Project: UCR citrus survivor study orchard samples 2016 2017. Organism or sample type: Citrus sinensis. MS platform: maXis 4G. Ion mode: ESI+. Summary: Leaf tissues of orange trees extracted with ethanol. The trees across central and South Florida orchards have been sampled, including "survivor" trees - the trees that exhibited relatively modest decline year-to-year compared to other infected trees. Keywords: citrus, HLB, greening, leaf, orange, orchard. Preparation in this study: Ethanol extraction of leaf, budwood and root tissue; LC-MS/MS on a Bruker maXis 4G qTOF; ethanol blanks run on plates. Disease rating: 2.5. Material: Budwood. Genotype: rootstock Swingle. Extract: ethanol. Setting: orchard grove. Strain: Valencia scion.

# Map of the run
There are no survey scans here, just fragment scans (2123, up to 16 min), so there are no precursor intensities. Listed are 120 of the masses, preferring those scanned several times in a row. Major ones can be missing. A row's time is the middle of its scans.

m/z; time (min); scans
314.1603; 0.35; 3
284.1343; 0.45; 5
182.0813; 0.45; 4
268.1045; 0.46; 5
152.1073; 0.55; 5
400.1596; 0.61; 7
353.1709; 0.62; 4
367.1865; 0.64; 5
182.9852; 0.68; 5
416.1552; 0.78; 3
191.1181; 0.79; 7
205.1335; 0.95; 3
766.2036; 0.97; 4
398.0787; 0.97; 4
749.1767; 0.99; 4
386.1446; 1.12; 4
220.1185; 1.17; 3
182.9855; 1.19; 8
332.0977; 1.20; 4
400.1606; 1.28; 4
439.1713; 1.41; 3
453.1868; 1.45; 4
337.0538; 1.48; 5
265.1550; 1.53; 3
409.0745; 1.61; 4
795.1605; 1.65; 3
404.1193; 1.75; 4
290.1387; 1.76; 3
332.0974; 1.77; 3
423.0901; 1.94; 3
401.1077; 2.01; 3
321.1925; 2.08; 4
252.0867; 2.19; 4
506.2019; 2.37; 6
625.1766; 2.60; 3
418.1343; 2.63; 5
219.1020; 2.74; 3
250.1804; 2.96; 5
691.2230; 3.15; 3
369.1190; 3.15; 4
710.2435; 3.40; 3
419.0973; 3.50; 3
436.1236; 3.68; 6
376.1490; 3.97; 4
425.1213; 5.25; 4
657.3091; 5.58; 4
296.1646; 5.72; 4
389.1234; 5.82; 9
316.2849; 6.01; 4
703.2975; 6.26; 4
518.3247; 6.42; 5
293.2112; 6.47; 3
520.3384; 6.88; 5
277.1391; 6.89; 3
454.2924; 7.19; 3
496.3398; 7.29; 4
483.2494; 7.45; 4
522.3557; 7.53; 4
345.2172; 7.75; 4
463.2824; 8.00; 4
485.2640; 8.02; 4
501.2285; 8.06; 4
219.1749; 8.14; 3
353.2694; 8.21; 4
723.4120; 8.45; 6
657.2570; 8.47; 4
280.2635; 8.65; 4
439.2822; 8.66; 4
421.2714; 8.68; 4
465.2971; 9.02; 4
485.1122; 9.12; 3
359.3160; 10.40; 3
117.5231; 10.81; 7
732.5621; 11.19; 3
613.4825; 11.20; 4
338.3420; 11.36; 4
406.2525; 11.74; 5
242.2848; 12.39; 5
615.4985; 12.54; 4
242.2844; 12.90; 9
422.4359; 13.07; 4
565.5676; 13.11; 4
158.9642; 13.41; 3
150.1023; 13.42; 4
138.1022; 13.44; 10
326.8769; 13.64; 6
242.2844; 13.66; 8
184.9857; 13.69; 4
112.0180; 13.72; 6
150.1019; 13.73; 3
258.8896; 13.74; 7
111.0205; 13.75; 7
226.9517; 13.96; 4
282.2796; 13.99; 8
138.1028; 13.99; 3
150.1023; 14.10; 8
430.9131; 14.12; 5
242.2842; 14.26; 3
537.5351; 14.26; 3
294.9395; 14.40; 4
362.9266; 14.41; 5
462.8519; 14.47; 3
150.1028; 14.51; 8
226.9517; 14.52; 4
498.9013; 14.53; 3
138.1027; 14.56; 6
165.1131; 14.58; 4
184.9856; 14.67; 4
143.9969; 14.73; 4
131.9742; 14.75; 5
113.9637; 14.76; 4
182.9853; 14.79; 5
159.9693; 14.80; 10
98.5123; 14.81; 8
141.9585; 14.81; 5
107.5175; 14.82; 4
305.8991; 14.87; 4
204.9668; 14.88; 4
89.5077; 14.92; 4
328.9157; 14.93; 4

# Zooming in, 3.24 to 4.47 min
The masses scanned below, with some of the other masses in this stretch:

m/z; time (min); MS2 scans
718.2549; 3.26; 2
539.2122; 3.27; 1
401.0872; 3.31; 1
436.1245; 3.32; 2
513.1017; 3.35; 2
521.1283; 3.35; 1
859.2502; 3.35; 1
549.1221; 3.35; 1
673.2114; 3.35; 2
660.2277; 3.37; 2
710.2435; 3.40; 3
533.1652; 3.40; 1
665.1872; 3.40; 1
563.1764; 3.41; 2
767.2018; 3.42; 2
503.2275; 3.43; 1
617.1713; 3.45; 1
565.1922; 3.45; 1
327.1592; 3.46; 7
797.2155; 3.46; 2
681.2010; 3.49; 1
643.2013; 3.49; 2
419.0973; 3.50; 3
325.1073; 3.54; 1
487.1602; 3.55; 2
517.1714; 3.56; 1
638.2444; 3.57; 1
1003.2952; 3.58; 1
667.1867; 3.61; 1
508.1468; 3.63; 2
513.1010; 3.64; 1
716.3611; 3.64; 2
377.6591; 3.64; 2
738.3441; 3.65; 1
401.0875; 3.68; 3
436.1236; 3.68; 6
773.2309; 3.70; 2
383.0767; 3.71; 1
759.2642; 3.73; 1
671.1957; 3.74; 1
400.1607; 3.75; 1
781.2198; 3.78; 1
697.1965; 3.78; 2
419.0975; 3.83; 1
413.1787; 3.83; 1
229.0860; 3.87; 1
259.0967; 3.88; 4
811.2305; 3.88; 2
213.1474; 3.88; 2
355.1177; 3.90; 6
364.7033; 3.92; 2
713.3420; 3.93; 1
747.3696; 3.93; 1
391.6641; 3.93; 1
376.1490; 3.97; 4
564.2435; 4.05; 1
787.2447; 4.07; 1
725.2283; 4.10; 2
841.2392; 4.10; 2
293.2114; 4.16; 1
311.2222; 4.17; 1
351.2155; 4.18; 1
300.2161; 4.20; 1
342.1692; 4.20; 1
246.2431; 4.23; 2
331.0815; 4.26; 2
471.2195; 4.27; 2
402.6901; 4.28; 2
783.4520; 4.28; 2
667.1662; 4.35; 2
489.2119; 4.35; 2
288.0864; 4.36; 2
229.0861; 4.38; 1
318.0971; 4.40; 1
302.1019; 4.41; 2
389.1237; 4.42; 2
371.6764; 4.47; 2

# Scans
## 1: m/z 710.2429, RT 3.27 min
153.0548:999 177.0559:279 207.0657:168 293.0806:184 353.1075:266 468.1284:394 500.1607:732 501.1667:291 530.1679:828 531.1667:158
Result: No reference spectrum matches. Ranked ion formulas (unconfirmed): C36H40NO14+, score 0.14.

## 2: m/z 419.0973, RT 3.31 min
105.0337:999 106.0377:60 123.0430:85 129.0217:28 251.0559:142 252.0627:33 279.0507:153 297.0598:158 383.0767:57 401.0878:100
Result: Composition C20H19O10+; not identified further. Estimated probability 0.99.
Annotated peaks: 105.0337 C7H5O+ | 123.0430 C7H7O2+ | 251.0559 C12H11O6+ | 279.0507 C13H11O7+ | 297.0598 C13H13O8+ | 383.0767 C20H15O8+ loss of 2 H2O | 401.0878 C20H17O9+ loss of H2O

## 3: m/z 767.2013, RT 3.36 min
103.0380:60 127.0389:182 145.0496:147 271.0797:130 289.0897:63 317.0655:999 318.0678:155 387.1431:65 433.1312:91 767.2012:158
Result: Ion C34H39O20+, likely [M+H]+ of C34H38O20; structure open. Estimated probability 0.87.
Annotated peaks: 103.0380 C4H7O3+ | 127.0389 C6H7O3+ | 145.0496 C6H9O4+ | 271.0797 C12H15O7+ | 317.0655 C16H13O7+ | 387.1431 C21H23O7+ | 767.2012 C34H39O20+ precursor
Structure candidates for C34H38O20 [M+H]+, most likely first: COc1cc(-c2oc3cc(O)cc(O)c3c(=O)c2OC2OC(COC(=O)CC(C)(O)CC(=O)O)C(O)C(O)C2OC2OC(C)C(=O)C(O)C2O)ccc1O (in silico): 11% | not listed: 89%

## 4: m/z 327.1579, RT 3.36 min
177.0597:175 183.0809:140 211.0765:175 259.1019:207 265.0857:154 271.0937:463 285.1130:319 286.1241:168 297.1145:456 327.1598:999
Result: Ion C20H23O4+, likely [M+H]+ of C20H22O4; structure open.

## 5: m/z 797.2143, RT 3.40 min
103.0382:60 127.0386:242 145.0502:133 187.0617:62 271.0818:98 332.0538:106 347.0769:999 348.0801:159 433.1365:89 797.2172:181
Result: Ion C35H41O21+, likely [M+H]+ of C35H40O21; structure open. Estimated probability 0.88.
Annotated peaks: 103.0382 C4H7O3+ | 127.0386 C6H7O3+ | 145.0502 C6H9O4+ | 187.0617 C8H11O5+ | 271.0818 C12H15O7+ | 347.0769 C17H15O8+ | 433.1365 C18H25O12+ | 797.2172 C35H41O21+ precursor

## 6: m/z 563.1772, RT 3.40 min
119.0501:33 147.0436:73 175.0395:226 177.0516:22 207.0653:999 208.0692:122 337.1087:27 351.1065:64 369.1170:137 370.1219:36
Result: Ion C27H31O13+, likely [M+H]+ of C27H30O13; structure open. Estimated probability 0.99.
Annotated peaks: 147.0436 C9H7O2+ | 175.0395 C10H7O3+ | 207.0653 C11H11O4+ | 351.1065 C17H19O8+ | 369.1170 C17H21O9+

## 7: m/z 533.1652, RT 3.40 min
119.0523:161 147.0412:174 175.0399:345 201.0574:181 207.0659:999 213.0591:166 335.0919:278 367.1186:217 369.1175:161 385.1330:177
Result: Best ion formula, uncertain: C26H29O12+. Estimated probability 0.60.
Annotated peaks: 175.0399 C10H7O3+ | 207.0659 C11H11O4+ | 213.0591 C6H13O8+ | 335.0919 C20H15O5+ | 367.1186 C21H19O6+ | 369.1175 C17H21O9+

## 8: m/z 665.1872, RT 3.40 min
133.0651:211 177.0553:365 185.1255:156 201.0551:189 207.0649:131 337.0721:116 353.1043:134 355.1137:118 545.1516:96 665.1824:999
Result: Best ion formula, uncertain: C32H34NaO14+. Another ion of the same compound would help confirm this. Estimated probability 0.85.
Annotated peaks: 133.0651 C9H9O+ | 177.0553 C10H9O3+ | 201.0551 C12H9O3+ | 665.1824 C32H34NaO14+ precursor

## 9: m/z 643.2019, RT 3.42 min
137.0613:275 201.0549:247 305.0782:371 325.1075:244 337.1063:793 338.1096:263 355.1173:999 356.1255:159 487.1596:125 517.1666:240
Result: Composition C32H35O14+; not identified further. Estimated probability 0.98. Likely class: 2-arylbenzofuran flavonoids.
Annotated peaks: 137.0613 C8H9O2+ | 201.0549 C12H9O3+ | 325.1075 C19H17O5+ | 337.1063 C20H17O5+ | 355.1173 C20H19O6+ | 487.1596 C25H27O10+

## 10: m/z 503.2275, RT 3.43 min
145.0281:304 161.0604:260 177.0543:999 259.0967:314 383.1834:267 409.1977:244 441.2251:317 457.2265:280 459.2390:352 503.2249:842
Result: Best ion formula, uncertain: C27H35O9+. Estimated probability 0.65.
Annotated peaks: 145.0281 C9H5O2+ | 161.0604 C10H9O2+ | 177.0543 C10H9O3+ | 259.0967 C15H15O4+ | 383.1834 C23H27O5+ | 441.2251 C26H33O6+ loss of CH2O3 | 457.2265 C26H33O7+ loss of CH2O2 | 459.2390 C26H35O7+ loss of CO2 | 503.2249 C27H35O9+ precursor

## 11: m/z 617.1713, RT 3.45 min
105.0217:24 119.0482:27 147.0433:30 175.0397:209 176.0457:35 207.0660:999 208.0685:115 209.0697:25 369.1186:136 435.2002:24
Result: Best ion formula, uncertain: C26H33O17+. Estimated probability 0.89.
Annotated peaks: 175.0397 C10H7O3+ | 207.0660 C11H11O4+ | 369.1186 C17H21O9+
Structure candidates for C26H34O18 [M+H-H2O]+, most likely first: COc1cc(C=CC(=O)OC2C(O)C(CO)OC2(CO)OC2OC(COC(=O)CC(=O)O)C(O)C(O)C2O)cc(OC)c1O (in silico): 19% | not listed: 81%

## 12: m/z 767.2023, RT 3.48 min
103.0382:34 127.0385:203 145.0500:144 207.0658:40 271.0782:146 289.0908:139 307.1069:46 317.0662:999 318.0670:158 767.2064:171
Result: Composition C34H39O20+; not identified further. Estimated probability 0.98.
Annotated peaks: 127.0385 C6H7O3+ | 145.0500 C6H9O4+ | 271.0782 C19H11O2+ | 289.0908 C12H17O8+ | 317.0662 C16H13O7+ | 767.2064 C34H39O20+ precursor

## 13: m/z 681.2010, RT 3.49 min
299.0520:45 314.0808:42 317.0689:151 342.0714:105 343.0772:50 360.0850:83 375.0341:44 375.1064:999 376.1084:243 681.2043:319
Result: Ion C31H37O17+, likely [M+H]+ of C31H36O17; structure open. Estimated probability 0.78.
Annotated peaks: 317.0689 C16H13O7+ | 375.0341 C17H11O10+ | 375.1064 C19H19O8+ | 681.2043 C31H37O17+ precursor

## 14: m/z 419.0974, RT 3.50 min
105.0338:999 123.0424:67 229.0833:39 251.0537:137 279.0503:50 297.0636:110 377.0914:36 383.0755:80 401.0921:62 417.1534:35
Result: Composition C20H19O10+; not identified further. Estimated probability 0.99.
Annotated peaks: 105.0338 C7H5O+ | 251.0537 C12H11O6+ | 279.0503 C13H11O7+ | 297.0636 C13H13O8+ | 383.0755 C20H15O8+ loss of 2 H2O

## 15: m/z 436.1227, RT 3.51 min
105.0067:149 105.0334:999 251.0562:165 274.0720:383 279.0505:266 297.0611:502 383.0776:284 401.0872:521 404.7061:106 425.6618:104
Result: Composition C20H22NO10+; not identified further. Estimated probability 0.96. Likely class: Organooxygen compounds. This scan alone may not settle the call.
Annotated peaks: 105.0334 C7H5O+ | 251.0562 C12H11O6+ | 274.0720 C14H12NO5+ | 279.0505 C13H11O7+ | 297.0611 C13H13O8+ | 383.0776 C20H15O8+ loss of 2 H2O + NH3 | 401.0872 C20H17O9+ loss of H2O + NH3

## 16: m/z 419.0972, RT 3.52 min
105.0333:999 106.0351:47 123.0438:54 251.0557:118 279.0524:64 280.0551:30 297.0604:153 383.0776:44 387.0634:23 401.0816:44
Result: Composition C20H19O10+; not identified further. Estimated probability 0.99.
Annotated peaks: 105.0333 C7H5O+ | 123.0438 C7H7O2+ | 251.0557 C12H11O6+ | 279.0524 C13H11O7+ | 297.0604 C13H13O8+ | 383.0776 C20H15O8+ loss of 2 H2O

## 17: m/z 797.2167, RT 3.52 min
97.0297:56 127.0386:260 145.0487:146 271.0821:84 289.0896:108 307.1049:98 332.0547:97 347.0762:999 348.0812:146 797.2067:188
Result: Composition C35H41O21+; not identified further. Estimated probability 0.99.
Annotated peaks: 97.0297 C5H5O2+ | 127.0386 C6H7O3+ | 145.0487 C6H9O4+ | 271.0821 C12H15O7+ | 307.1049 C12H19O9+ | 347.0762 C17H15O8+ | 797.2067 C35H41O21+ precursor

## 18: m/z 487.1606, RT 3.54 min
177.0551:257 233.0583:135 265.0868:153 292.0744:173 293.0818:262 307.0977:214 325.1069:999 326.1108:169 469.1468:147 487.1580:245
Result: Composition C25H27O10+; not identified further. Estimated probability 0.95.
Annotated peaks: 177.0551 C10H9O3+ | 233.0583 C16H9O2+ | 265.0868 C17H13O3+ | 293.0818 C18H13O4+ | 307.0977 C19H15O4+ | 325.1069 C19H17O5+ | 469.1468 C25H25O9+ loss of H2O | 487.1580 C25H27O10+ precursor

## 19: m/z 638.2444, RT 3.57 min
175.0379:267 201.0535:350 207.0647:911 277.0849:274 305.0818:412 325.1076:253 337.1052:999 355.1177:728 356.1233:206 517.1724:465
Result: Tentatively COc1cc(C2Oc3c(OC)cc(C=CC(=O)OCC4OC(OC(C)(C)C(=O)O)C(O)C(O)C4O)cc3C2CO)ccc1O or a related isomer (C30H36O14, [M+NH4]+). Estimated probability 0.50.
Annotated peaks: 175.0379 C10H7O3+ | 201.0535 C12H9O3+ | 207.0647 C11H11O4+ | 277.0849 C18H13O3+ | 305.0818 C19H13O4+ | 325.1076 C19H17O5+ | 337.1052 C20H17O5+ | 355.1177 C20H19O6+ | 517.1724 C26H29O11+

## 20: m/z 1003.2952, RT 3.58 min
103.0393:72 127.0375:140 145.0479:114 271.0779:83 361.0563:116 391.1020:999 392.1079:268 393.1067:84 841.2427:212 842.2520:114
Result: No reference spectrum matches. Formula: undetermined. Mass differences fit C6H10O5 to 841.2427. Low-mass fragments fit 103.0393 C4H7O3+.

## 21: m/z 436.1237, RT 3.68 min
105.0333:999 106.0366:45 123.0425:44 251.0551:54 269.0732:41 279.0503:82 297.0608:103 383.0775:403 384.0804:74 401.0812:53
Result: Ion C20H22NO10+, likely [M+NH4]+ of C20H18O10; structure open. Estimated probability 0.94.
Annotated peaks: 105.0333 C7H5O+ | 251.0551 C12H11O6+ | 279.0503 C13H11O7+ | 297.0608 C13H13O8+ | 383.0775 C20H15O8+ loss of 2 H2O + NH3
Structure candidates for C20H18O10 [M+NH4]+, most likely first: O=C(OC(C(=O)O)C(O)C(O)C(OC(=O)c1ccccc1)C(=O)O)c1ccccc1 (in silico): 14% | O=C(OC(C(=O)O)C(O)C(OC(=O)c1ccccc1)C(O)C(=O)O)c1ccccc1 (in silico): 4% | not listed: 82%

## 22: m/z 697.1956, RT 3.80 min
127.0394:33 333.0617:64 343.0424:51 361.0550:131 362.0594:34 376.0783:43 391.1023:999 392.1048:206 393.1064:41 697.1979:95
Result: Ion C31H37O18+, likely [M+H]+ of C31H36O18; structure open. Estimated probability 0.96.
Annotated peaks: 333.0617 C16H13O8+ | 361.0550 C17H13O9+ | 391.1023 C19H19O9+ | 697.1979 C31H37O18+ precursor
Structure candidates for C31H36O18 [M+H]+, most likely first: COc1cc(-c2oc3c(OC)c(O)c(OC)c(OC)c3c(=O)c2OC2OC(COC(=O)CC(C)(O)CC(=O)O)C(O)C(O)C2O)ccc1O: 26% | not listed: 74%

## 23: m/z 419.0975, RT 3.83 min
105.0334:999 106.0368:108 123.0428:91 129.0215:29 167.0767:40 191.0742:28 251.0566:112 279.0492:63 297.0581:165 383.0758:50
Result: Composition C20H19O10+; not identified further. Estimated probability 0.99.
Annotated peaks: 105.0334 C7H5O+ | 123.0428 C7H7O2+ | 251.0566 C12H11O6+ | 279.0492 C13H11O7+ | 383.0758 C20H15O8+ loss of 2 H2O

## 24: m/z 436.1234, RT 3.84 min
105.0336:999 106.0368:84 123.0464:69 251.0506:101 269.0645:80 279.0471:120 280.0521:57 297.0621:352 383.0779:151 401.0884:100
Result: Ion C20H22NO10+, likely [M+NH4]+ of C20H18O10; structure open. Estimated probability 0.96. Likely class: Organooxygen compounds.
Annotated peaks: 105.0336 C7H5O+ | 269.0645 C12H13O7+ | 297.0621 C13H13O8+ | 383.0779 C20H15O8+ loss of 2 H2O + NH3 | 401.0884 C20H17O9+ loss of H2O + NH3
Structure candidates for C20H18O10 [M+NH4]+, most likely first: O=C(OC(C(=O)O)C(O)C(O)C(OC(=O)c1ccccc1)C(=O)O)c1ccccc1 (in silico): 14% | O=C(OC(C(=O)O)C(O)C(OC(=O)c1ccccc1)C(O)C(=O)O)c1ccccc1 (in silico): 4% | not listed: 82%

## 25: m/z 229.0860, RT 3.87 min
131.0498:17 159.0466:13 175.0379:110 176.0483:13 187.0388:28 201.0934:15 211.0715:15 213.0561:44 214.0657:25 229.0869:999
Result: Ion C14H13O3+, likely [M+H]+ of C14H12O3; structure open. Estimated probability 0.95.
Annotated peaks: 131.0498 C9H7O+ loss of C5H6O2 | 175.0379 C10H7O3+ loss of C4H6 | 187.0388 C11H7O3+ loss of C3H6 | 213.0561 C13H9O3+ loss of CH4 | 229.0869 C14H13O3+ precursor
Structure candidates for C14H12O3 [M+H]+, most likely first: Seselin, CC1(C)C=Cc2c(ccc3ccc(=O)oc23)O1: 19% | Xanthyletin, CC1(C)C=Cc2cc3ccc(=O)oc3cc2O1: 11% | not listed: 70%

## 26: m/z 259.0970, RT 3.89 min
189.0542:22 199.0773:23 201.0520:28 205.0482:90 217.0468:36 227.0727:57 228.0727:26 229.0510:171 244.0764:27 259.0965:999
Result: Ion C15H15O4+, likely [M+H]+ of C15H14O4; structure open. Estimated probability 0.88.
Annotated peaks: 189.0542 C11H9O3+ loss of C4H6O | 199.0773 C13H11O2+ loss of C2H4O2 | 205.0482 C11H9O4+ loss of C4H6 | 227.0727 C14H11O3+ loss of CH4O | 229.0510 C13H9O4+ loss of C2H6 | 259.0965 C15H15O4+ precursor
Structure candidates for C15H14O4 [M+H]+, most likely first: Xanthoxyletin, COc1c2c(cc3oc(=O)ccc13)OC(C)(C)C=C2: 24% | 5-Methoxyseselin, COc1cc2c(c3oc(=O)ccc13)C=CC(C)(C)O2: 7% | not listed: 69%

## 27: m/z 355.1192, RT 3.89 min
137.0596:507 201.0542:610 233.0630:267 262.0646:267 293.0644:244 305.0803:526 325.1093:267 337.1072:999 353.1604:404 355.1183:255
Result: Ion C20H19O6+, likely [M+H]+ of C20H18O6; structure open. Estimated probability 0.71.
Annotated peaks: 137.0596 C8H9O2+ | 201.0542 C12H9O3+ | 305.0803 C19H13O4+ | 325.1093 C19H17O5+ loss of CH2O | 337.1072 C20H17O5+ loss of H2O | 355.1183 C20H19O6+ precursor

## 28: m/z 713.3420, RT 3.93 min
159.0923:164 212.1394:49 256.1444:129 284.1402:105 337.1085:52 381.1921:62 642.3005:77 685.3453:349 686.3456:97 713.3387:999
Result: Ion C37H45N8O7+, likely [M+H]+ of C37H44N8O7; structure open. Estimated probability 0.97.
Annotated peaks: 159.0923 C10H11N2+ | 212.1394 C10H18N3O2+ | 256.1444 C15H18N3O+ | 284.1402 C16H18N3O2+ | 642.3005 C34H40N7O6+ loss of C3H5NO | 685.3453 C36H45N8O6+ loss of CO | 713.3387 C37H45N8O7+ precursor
Structure candidates for C37H44N8O7 [M+H]+, most likely first: CC1NC(=O)CNC(=O)CNC(=O)C(Cc2ccccc2)NC(=O)C(Cc2c[nH]c3ccccc23)NC(=O)C2CCCN2C(=O)C2CCCN2C1=O (in silico): 21% | not listed: 79%

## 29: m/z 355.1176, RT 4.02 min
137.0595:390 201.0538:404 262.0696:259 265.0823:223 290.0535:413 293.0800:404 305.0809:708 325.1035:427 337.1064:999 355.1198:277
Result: Composition C20H19O6+; not identified further. Estimated probability 0.91.
Annotated peaks: 137.0595 C8H9O2+ | 201.0538 C12H9O3+ | 293.0800 C18H13O4+ loss of C2H6O2 | 305.0809 C19H13O4+ | 337.1064 C20H17O5+ loss of H2O | 355.1198 C20H19O6+ precursor

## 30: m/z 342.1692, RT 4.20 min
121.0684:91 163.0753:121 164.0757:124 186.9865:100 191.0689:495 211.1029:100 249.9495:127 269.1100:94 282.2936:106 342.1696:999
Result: Composition C20H24NO4+; not identified further.

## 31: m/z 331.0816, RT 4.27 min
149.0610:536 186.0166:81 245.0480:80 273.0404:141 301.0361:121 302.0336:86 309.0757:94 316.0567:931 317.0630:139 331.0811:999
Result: Composition C17H15O7+; not identified further. Estimated probability 1.00. Likely class: Flavonoids.
Annotated peaks: 149.0610 C9H9O2+ | 273.0404 C14H9O6+ loss of C3H6O | 301.0361 C15H9O7+ loss of C2H6 | 331.0811 C17H15O7+ precursor

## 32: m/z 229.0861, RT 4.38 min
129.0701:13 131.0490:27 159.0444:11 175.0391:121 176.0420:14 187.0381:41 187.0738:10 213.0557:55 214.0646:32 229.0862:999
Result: Composition C14H13O3+; not identified further. Estimated probability 1.00.
Annotated peaks: 129.0701 C10H9+ | 131.0490 C9H7O+ loss of C5H6O2 | 159.0444 C10H7O2+ loss of C4H6O | 175.0391 C10H7O3+ loss of C4H6 | 187.0381 C11H7O3+ loss of C3H6 | 213.0557 C13H9O3+ loss of CH4 | 229.0862 C14H13O3+ precursor

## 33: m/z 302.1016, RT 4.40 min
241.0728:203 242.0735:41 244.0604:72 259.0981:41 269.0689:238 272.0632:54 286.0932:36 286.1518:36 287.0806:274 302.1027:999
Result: Ion C16H16NO5+, likely [M+H]+ of C16H15NO5; structure open. Estimated probability 0.92.
Annotated peaks: 244.0604 C13H10NO4+ loss of C3H6O | 259.0981 C15H15O4+ loss of HNCO | 302.1027 C16H16NO5+ precursor
Structure candidates for C16H15NO5 [M+H]+, most likely first: 10-hydroxy-1,2,3-trimethoxyacridin-9-one, COc1cc2c(c(OC)c1OC)c(=O)c1ccccc1n2O: 14% | 1,3-dihydroxy-2,4-dimethoxy-10-methylacridin-9-one, COc1c(O)c(OC)c2c(c1O)c(=O)c1ccccc1n2C: 7% | grandisine I, COc1cc(O)c2c(=O)c3ccc(OC)c(O)c3n(C)c2c1: 5% | not listed: 74%

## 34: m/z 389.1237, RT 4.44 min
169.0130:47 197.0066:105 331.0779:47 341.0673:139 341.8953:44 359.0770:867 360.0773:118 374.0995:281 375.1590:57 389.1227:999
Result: Ion C20H21O8+, likely [M+H]+ of C20H20O8; structure open. Estimated probability 0.93.
Annotated peaks: 169.0130 C7H5O5+ | 341.0673 C18H13O7+ | 359.0770 C18H15O8+ loss of C2H6 | 389.1227 C20H21O8+ precursor

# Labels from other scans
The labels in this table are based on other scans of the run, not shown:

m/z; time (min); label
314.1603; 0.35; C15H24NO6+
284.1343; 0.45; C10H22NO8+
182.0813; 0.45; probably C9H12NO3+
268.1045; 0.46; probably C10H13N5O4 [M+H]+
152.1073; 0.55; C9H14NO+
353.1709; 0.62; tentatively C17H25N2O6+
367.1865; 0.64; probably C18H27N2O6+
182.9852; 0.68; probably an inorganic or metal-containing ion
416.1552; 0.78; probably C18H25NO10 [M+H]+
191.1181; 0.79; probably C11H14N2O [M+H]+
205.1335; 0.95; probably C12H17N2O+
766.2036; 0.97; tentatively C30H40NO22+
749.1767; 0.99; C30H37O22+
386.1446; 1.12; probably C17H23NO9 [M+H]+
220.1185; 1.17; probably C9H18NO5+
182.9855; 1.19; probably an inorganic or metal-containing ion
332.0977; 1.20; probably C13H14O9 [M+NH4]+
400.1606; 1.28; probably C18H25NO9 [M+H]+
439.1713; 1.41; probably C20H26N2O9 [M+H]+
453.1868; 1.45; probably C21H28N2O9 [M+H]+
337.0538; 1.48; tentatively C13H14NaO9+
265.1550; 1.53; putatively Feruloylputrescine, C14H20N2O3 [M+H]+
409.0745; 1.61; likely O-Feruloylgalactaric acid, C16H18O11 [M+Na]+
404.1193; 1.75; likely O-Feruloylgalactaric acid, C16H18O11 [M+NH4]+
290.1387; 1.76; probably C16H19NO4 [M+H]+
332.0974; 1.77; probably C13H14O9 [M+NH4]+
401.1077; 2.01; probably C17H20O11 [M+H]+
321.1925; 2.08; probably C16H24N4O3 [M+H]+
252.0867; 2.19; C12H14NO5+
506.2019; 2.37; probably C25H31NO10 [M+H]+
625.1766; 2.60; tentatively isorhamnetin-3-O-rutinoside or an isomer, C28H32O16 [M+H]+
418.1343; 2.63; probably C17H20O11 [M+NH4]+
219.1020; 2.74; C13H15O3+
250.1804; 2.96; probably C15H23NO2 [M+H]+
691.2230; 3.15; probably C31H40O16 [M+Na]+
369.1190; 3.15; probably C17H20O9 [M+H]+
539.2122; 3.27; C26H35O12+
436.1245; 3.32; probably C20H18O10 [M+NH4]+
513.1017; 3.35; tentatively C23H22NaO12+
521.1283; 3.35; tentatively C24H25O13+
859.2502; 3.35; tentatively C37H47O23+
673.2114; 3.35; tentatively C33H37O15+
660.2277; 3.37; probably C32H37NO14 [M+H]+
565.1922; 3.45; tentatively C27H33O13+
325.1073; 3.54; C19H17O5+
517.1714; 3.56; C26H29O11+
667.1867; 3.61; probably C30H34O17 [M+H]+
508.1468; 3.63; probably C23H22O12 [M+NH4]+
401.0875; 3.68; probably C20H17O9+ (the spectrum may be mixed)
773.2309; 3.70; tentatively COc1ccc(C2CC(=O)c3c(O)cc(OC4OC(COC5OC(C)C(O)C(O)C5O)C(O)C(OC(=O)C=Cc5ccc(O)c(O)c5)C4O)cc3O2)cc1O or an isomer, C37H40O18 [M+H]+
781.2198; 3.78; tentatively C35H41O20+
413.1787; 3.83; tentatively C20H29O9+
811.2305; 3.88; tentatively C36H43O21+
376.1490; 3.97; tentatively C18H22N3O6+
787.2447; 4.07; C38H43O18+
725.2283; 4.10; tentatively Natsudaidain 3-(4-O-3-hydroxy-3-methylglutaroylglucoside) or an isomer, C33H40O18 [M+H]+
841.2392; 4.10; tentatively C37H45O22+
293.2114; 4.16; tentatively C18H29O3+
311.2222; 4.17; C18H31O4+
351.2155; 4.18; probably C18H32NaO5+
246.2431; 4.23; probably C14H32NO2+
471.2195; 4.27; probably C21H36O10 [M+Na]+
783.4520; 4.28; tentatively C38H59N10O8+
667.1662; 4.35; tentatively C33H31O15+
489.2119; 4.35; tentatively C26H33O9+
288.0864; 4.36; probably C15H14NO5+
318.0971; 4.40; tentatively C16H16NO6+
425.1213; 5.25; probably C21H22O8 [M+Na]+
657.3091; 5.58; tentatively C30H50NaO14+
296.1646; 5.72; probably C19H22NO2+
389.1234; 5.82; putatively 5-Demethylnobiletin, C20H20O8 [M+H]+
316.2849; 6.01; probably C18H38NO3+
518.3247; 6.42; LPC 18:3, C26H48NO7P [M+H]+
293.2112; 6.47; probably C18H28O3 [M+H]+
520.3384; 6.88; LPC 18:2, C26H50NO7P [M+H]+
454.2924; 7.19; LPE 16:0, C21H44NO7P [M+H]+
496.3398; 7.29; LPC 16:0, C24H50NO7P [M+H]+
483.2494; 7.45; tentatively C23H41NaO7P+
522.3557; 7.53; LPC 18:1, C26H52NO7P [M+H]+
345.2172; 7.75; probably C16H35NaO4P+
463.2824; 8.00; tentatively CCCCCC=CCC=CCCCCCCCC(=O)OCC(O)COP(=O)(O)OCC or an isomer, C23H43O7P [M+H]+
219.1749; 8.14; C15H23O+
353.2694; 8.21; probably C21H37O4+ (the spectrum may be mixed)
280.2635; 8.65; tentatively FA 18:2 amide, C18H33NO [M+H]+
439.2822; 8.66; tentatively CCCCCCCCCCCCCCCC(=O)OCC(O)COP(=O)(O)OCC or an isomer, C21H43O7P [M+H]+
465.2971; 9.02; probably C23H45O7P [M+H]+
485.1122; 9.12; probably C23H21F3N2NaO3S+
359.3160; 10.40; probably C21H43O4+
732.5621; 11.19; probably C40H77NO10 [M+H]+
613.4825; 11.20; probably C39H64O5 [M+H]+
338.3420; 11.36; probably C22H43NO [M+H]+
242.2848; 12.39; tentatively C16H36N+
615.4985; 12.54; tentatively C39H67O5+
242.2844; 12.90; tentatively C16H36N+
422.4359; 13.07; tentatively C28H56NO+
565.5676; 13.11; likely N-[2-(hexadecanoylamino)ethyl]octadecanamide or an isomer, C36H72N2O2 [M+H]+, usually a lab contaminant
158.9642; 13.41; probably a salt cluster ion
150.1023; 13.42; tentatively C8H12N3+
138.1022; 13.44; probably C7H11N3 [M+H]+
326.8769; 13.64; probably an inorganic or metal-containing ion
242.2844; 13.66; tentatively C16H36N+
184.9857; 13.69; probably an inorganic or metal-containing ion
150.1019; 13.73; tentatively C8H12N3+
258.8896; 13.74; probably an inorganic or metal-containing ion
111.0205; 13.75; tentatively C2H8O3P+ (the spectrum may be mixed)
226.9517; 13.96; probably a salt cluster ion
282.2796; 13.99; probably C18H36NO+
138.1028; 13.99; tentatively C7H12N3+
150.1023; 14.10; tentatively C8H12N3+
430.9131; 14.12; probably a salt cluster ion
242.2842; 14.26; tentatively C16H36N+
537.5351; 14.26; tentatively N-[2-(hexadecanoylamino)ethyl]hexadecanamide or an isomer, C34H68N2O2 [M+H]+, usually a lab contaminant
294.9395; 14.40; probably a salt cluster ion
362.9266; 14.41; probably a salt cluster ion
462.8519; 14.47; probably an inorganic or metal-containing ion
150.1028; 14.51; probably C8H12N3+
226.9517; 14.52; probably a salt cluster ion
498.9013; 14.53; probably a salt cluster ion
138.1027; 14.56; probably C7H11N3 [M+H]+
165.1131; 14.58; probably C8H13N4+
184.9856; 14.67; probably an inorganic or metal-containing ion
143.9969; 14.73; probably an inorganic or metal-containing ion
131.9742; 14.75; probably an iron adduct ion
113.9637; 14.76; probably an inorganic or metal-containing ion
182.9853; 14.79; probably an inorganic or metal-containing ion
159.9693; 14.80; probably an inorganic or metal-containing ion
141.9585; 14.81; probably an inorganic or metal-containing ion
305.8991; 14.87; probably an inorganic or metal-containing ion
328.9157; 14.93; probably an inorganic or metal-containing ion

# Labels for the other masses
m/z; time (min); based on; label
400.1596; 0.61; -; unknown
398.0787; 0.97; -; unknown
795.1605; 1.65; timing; probably [2M+Na]+ of the molecule that gives 409.0745 (likely O-Feruloylgalactaric acid)
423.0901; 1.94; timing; probably [M+Na]+ of the molecule that gives 401.1077 (C17H20O11)
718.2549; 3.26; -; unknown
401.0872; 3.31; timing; probably [M+H-H2O]+ of the molecule that gives 436.1245 (C20H18O10)
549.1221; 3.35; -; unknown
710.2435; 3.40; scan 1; unknown
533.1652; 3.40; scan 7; tentatively C26H29O12+
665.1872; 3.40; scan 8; tentatively C32H34NaO14+
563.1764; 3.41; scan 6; probably C27H30O13 [M+H]+
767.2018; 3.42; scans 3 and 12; probably C34H38O20 [M+H]+
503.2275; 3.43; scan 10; tentatively C27H35O9+
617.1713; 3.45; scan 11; tentatively C26H33O17+
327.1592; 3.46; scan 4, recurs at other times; probably C20H22O4 [M+H]+ (perhaps background, or a peak's tail)
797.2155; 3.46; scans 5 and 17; probably C35H40O21 [M+H]+
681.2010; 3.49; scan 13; probably C31H36O17 [M+H]+
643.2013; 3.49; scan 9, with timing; C32H35O14+, though it may just be [M+Na]+ of the molecule that gives 638.2444 (C30H36O14)
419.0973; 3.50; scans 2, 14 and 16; C20H19O10+
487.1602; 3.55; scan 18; C25H27O10+
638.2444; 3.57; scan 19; tentatively COc1cc(C2Oc3c(OC)cc(C=CC(=O)OCC4OC(OC(C)(C)C(=O)O)C(O)C(O)C4O)cc3C2CO)ccc1O or an isomer, C30H36O14 [M+NH4]+
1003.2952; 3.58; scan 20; unknown
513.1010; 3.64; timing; probably [M+Na]+ of the molecule that gives 508.1468 (C23H22O12)
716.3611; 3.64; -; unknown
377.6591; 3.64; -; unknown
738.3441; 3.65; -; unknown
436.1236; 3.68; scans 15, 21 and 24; probably C20H18O10 [M+NH4]+
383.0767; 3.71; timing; probably [M+H-2H2O]+ of the molecule that gives 436.1236 (C20H18O10)
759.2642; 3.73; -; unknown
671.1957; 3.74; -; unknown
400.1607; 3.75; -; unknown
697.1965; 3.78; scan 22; probably C31H36O18 [M+H]+
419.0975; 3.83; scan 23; C20H19O10+
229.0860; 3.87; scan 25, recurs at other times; probably C14H12O3 [M+H]+ (perhaps background, or a peak's tail)
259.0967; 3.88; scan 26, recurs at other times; probably C15H14O4 [M+H]+ (perhaps background, or a peak's tail)
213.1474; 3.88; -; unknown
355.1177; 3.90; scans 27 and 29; probably C20H18O6 [M+H]+
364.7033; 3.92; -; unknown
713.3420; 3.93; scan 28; probably C37H44N8O7 [M+H]+
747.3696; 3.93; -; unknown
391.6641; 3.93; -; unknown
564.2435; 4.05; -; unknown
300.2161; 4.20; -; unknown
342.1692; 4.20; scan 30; probably C20H24NO4+
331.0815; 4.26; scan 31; C17H15O7+
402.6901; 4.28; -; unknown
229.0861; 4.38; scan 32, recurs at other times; C14H13O3+ (perhaps background, or a peak's tail)
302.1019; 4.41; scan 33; probably C16H15NO5 [M+H]+
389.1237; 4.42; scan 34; probably C20H20O8 [M+H]+
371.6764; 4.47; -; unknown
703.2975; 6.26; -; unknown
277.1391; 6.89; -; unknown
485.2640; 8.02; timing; probably [M+Na]+ of the molecule that gives 463.2824 (tentatively CCCCCC=CCC=CCCCCCCCC(=O)OCC(O)COP(=O)(O)OCC or an isomer)
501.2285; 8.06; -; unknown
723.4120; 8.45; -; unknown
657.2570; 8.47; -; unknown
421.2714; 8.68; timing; probably [M+H-H2O]+ of the molecule that gives 439.2822 (tentatively CCCCCCCCCCCCCCCC(=O)OCC(O)COP(=O)(O)OCC or an isomer)
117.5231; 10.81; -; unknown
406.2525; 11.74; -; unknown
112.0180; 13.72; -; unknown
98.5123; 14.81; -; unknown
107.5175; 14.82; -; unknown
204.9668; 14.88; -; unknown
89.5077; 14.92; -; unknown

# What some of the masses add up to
- At 1.61 min, 2 masses probably come from one molecule, likely O-Feruloylgalactaric acid (C16H18O11): 409.0745 [M+Na]+ and 795.1605 [2M+Na]+.
- At 2.01 min, 2 masses probably come from one molecule, C17H20O11: 401.1077 [M+H]+ and 423.0901 [M+Na]+.
- At 3.32 min, 2 masses probably come from one molecule, C20H18O10: 436.1245 [M+NH4]+ and 401.0872 [M+H-H2O]+.
- At 3.63 min, 2 masses probably come from one molecule, C23H22O12: 508.1468 [M+NH4]+ and 513.1010 [M+Na]+.
- At 3.68 min, 2 masses probably come from one molecule, C20H18O10: 436.1236 [M+NH4]+ and 383.0767 [M+H-2H2O]+.
- At 8.00 min, 2 masses probably come from one molecule, tentatively CCCCCC=CCC=CCCCCCCCC(=O)OCC(O)COP(=O)(O)OCC or an isomer (C23H43O7P): 463.2824 [M+H]+ and 485.2640 [M+Na]+.
- At 8.66 min, 2 masses probably come from one molecule, tentatively CCCCCCCCCCCCCCCC(=O)OCC(O)COP(=O)(O)OCC or an isomer (C21H43O7P): 439.2822 [M+H]+ and 421.2714 [M+H-H2O]+.